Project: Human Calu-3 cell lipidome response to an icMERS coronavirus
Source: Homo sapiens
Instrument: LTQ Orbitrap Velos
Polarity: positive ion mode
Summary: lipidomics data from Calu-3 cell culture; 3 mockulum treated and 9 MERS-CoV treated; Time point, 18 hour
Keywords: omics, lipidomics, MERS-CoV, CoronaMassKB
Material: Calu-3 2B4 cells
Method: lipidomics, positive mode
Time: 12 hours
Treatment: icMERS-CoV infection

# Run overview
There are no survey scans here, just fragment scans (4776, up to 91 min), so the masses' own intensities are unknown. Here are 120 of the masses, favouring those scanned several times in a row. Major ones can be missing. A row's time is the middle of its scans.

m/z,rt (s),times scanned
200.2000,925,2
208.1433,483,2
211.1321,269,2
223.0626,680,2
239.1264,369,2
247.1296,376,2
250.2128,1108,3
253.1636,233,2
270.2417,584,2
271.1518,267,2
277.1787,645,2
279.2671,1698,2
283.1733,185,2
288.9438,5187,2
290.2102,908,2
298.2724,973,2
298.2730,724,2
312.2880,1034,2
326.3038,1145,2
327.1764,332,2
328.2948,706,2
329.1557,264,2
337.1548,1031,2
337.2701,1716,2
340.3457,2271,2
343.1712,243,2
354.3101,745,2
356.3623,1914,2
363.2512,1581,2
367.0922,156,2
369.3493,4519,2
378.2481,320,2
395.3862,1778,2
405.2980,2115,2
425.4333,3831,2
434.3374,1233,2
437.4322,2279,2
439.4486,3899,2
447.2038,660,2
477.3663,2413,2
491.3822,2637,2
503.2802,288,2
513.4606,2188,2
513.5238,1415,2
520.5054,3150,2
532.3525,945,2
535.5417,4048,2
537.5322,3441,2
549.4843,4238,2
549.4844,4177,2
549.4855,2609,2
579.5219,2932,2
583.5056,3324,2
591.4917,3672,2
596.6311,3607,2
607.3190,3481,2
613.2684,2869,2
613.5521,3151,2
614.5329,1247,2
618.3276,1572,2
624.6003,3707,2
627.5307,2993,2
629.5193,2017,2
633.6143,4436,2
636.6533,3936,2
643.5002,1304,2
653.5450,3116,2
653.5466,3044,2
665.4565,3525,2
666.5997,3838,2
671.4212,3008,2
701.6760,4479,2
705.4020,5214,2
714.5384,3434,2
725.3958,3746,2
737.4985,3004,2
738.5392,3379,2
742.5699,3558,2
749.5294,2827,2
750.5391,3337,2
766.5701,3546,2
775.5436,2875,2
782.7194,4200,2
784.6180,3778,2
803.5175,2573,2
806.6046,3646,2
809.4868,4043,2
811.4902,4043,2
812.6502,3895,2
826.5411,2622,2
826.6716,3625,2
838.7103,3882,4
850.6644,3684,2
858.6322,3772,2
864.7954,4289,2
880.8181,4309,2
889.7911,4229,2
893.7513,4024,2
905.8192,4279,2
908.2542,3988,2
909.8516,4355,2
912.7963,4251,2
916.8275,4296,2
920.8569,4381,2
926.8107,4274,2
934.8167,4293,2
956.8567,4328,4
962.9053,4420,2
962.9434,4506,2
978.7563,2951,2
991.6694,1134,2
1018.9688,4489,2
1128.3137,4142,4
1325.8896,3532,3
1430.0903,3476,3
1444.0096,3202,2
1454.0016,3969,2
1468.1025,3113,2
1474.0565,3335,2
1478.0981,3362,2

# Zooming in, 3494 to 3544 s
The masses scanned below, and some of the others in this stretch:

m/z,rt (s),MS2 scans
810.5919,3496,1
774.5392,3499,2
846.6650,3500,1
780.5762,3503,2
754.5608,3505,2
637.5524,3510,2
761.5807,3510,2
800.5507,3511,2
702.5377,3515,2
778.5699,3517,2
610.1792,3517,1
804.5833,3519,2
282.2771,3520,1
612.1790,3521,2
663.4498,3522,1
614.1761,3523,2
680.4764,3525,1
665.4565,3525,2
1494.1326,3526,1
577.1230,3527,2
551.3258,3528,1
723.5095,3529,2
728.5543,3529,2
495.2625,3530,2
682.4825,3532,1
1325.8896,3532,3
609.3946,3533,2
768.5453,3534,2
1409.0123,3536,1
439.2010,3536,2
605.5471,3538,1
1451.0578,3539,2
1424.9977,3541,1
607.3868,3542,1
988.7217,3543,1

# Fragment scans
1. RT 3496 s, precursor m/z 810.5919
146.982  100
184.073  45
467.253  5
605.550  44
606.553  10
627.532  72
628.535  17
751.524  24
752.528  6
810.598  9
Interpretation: Level 3: C44H86NO8P | [M+Na]+ | PC 36:1 or isomer. Only the total of carbons and double bonds is known. Compound class: phosphatidylcholine.

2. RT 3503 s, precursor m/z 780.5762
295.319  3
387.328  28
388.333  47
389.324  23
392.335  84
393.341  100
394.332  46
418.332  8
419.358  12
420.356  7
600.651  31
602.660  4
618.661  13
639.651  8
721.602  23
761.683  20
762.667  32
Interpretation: Ion formula probably C45H81NO7P+. The selected precursor is its M+2 isotope peak.

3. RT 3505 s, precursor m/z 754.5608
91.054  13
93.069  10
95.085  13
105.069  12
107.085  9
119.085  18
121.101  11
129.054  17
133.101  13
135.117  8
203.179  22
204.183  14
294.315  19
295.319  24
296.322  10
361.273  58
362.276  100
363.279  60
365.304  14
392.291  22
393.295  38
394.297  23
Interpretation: Low-mass fragments fit 133.101 C10H13+, 129.054 C6H9O3+, 119.085 C9H11+, 95.085 C7H11+, 91.054 C7H7+. Formula: undetermined. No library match.

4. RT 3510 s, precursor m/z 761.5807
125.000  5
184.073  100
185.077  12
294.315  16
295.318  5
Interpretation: Probably PC 34:1, C42H82NO8P, as [M+H]+. The selected precursor is its M+1 isotope peak.

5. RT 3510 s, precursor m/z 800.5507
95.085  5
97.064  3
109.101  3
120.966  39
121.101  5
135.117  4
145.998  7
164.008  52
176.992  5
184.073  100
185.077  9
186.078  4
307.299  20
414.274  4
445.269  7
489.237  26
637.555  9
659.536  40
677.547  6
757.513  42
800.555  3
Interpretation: Losses from the precursor: C2H8NO4P to 659.536. Assigned ions: 757.513 C43H75NaO7P+, 489.237 C25H39NaO6P+, 445.269 C21H43NaO6P+, 307.299 C21H39O+, 164.008 C2H8NNaO4P+, 145.998 C2H6NNaO3P+. Ion formula probably C45H80NNaO7P+. Class: Glycerophospholipids.

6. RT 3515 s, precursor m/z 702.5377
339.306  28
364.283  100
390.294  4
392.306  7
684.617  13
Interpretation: Ion formula probably C39H77NO7P+. Class: Glycerophospholipids. A better scan would help confirm this.

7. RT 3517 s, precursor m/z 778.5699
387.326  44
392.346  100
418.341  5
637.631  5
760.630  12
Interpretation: Ion formula probably C45H81NO7P+. A better scan would help confirm this.

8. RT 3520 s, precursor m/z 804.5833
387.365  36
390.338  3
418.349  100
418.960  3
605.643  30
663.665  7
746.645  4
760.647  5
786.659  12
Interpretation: Composition C47H83NO7P+; not identified further. A better scan would help confirm this.

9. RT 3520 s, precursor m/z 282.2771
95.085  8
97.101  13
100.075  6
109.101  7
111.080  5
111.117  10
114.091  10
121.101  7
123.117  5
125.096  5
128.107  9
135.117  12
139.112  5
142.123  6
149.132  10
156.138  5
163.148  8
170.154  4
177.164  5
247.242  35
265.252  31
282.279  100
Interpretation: Losses from the precursor: NH3 to 265.252, H2O + NH3 to 247.242. Tentatively the lipid FA 18:1 amide (C18H35NO, [M+H]+).

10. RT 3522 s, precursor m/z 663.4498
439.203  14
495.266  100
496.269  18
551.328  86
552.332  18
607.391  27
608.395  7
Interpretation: Losses from the precursor: C4H8 to 607.391. Assigned ions: 607.391 C38H56O4P+, 551.328 C34H48O4P+, 495.266 C30H40O4P+. Likely Tris(2,4-di-tert-butylphenyl)phosphate, CC(C)(C)c1ccc(OP(=O)(Oc2ccc(C(C)(C)C)cc2C(C)(C)C)Oc2ccc(C(C)(C)C)cc2C(C)(C)C)c(C(C)(C)C)c1 (C42H63O4P, [M+H]+). Class: Organic phosphoric acids and derivatives.
Ranked candidates for C42H63O4P [M+H]+:
83% Tris(2,4-di-tert-butylphenyl)phosphate, CC(C)(C)c1ccc(OP(=O)(Oc2ccc(C(C)(C)C)cc2C(C)(C)C)Oc2ccc(C(C)(C)C)cc2C(C)(C)C)c(C(C)(C)C)c1
17% not listed

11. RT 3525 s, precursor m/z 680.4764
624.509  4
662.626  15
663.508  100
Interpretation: Ion formula probably C42H67NO4P+. This ion alone may not settle the call. Much of the strong signal is not assigned to this ion.

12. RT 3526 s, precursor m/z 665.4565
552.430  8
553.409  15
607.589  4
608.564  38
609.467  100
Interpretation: Ion formula probably C42H64O4P+. The selected precursor is its M+2 isotope peak.

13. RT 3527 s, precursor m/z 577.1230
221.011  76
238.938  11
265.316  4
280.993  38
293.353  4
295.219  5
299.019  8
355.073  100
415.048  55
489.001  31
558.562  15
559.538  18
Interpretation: Reads as siloxane background ion. A better scan would help confirm this.

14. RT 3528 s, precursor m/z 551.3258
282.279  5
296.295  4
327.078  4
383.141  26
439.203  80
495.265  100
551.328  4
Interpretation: Losses from the precursor: C4H8 to 495.265. [M+H]+ of C34H47O4P; best candidate, uncertain: bis(2,4-ditert-butylphenyl) phenyl phosphate, CC(C)(C)c1ccc(OP(=O)(Oc2ccccc2)Oc2ccc(C(C)(C)C)cc2C(C)(C)C)c(C(C)(C)C)c1. Class: Organic phosphoric acids and derivatives.
Ranked candidates for C34H47O4P [M+H]+:
55% bis(2,4-ditert-butylphenyl) phenyl phosphate, CC(C)(C)c1ccc(OP(=O)(Oc2ccccc2)Oc2ccc(C(C)(C)C)cc2C(C)(C)C)c(C(C)(C)C)c1
45% not listed

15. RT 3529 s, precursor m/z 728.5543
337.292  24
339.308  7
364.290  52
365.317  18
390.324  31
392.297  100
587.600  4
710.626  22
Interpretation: Ion formula probably C41H79NO7P+.

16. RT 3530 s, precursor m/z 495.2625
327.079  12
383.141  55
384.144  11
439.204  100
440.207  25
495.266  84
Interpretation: Assigned product ions: 439.204 C26H32O4P+, 383.141 C22H24O4P+. Composition C30H40O4P+; not identified further. Class: Organic phosphoric acids and derivatives.

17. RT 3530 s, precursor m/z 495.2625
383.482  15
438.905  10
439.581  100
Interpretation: Composition C30H40O4P+; not identified further. A better scan would help confirm this. Much of the strong signal is not assigned to this ion.

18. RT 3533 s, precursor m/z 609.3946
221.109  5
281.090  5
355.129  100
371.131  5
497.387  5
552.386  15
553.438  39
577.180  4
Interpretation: Ion formula probably C38H56O4P+. The selected precursor is its M+2 isotope peak.

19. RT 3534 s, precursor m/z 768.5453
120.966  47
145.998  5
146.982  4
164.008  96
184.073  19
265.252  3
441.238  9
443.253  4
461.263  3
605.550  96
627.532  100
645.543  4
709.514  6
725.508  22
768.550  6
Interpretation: Composition C41H80NNaO8P+; not identified further. Class: Glycerophospholipids.

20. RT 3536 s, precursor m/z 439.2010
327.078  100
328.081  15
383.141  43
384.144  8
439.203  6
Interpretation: Losses from the precursor: C4H8 to 383.141. Ion C26H32O4P+, likely [M+H]+ of C26H31O4P; structure open.

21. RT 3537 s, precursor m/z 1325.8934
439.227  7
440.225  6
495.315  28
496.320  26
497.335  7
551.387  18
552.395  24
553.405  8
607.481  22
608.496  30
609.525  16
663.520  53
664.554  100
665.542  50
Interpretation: Ion formula probably C84H127O8P2+. This ion alone may not settle the call. Much of the strong signal is not assigned to this ion.

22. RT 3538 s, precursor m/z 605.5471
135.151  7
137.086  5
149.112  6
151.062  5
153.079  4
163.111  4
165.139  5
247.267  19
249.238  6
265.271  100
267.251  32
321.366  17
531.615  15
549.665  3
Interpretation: Composition C39H73O4+; not identified further. A better scan would help confirm this.

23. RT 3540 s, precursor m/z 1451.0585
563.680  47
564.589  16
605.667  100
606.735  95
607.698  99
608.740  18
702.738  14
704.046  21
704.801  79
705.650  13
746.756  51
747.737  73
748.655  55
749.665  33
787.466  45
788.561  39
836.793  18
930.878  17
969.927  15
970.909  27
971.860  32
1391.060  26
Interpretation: Ion formula probably C79H154NO17P2+. A better scan would help confirm this. Much of the strong signal is not assigned to this ion.

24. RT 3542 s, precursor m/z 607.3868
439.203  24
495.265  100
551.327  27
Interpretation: Losses from the precursor: C4H8 to 551.327. Fragments: 551.327 C34H48O4P+, 495.265 C30H40O4P+, 439.203 C26H32O4P+. Ion C38H56O4P+, likely [M+H]+ of C38H55O4P; structure open. Class: Organic phosphoric acids and derivatives.
Ranked candidates for C38H55O4P [M+H]+:
16% CC(C)(C)c1ccc(OP(=O)(Oc2ccc(C(C)(C)C)cc2C(C)(C)C)Oc2ccc(C(C)(C)C)cc2C(C)(C)C)cc1 (in silico)
4% (2-tert-butylphenyl) bis(2,4-ditert-butylphenyl) phosphate, CC(C)(C)c1ccc(OP(=O)(Oc2ccccc2C(C)(C)C)Oc2ccc(C(C)(C)C)cc2C(C)(C)C)c(C(C)(C)C)c1
80% not listed

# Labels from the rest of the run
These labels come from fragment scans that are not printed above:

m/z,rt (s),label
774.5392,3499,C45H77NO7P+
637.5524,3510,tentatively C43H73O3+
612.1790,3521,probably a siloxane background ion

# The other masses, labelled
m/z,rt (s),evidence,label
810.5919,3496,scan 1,"tentatively PC 36:1 or an isomer, C44H86NO8P [M+Na]+"
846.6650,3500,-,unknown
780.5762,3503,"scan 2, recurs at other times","perhaps an isotope peak of C45H81NO7P+ (perhaps background, or a peak's tail)"
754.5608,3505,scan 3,unknown
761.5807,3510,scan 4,perhaps an isotope peak of C42H83NO8P+
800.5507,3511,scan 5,tentatively C45H80NNaO7P+
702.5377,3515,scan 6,tentatively C39H77NO7P+
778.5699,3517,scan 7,tentatively C45H81NO7P+
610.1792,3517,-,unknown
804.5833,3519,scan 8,probably C47H83NO7P+
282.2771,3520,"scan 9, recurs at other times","tentatively FA 18:1 amide, C18H35NO [M+H]+, usually a lab contaminant (perhaps background, or a peak's tail)"
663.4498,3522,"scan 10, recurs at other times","likely Tris(2,4-di-tert-butylphenyl)phosphate, C42H63O4P [M+H]+, usually a lab contaminant (perhaps background, or a peak's tail)"
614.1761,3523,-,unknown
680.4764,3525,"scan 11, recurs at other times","tentatively C42H67NO4P+ (the spectrum may be mixed) (perhaps background, or a peak's tail)"
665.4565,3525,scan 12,perhaps an isotope peak of C42H64O4P+
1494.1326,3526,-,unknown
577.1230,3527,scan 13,probably a siloxane background ion
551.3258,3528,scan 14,"tentatively bis(2,4-ditert-butylphenyl) phenyl phosphate, C34H47O4P [M+H]+, usually a lab contaminant"
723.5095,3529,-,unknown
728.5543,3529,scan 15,tentatively C41H79NO7P+
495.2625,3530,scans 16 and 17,C30H40O4P+
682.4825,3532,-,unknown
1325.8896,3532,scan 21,tentatively C84H127O8P2+ (the spectrum may be mixed)
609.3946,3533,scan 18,perhaps an isotope peak of C38H56O4P+
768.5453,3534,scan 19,C41H80NNaO8P+
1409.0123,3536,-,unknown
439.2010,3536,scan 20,probably C26H31O4P [M+H]+
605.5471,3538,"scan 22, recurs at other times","probably C39H73O4+ (perhaps background, or a peak's tail)"
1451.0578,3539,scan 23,tentatively C79H154NO17P2+ (the spectrum may be mixed)
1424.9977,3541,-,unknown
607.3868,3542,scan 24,probably C38H55O4P [M+H]+
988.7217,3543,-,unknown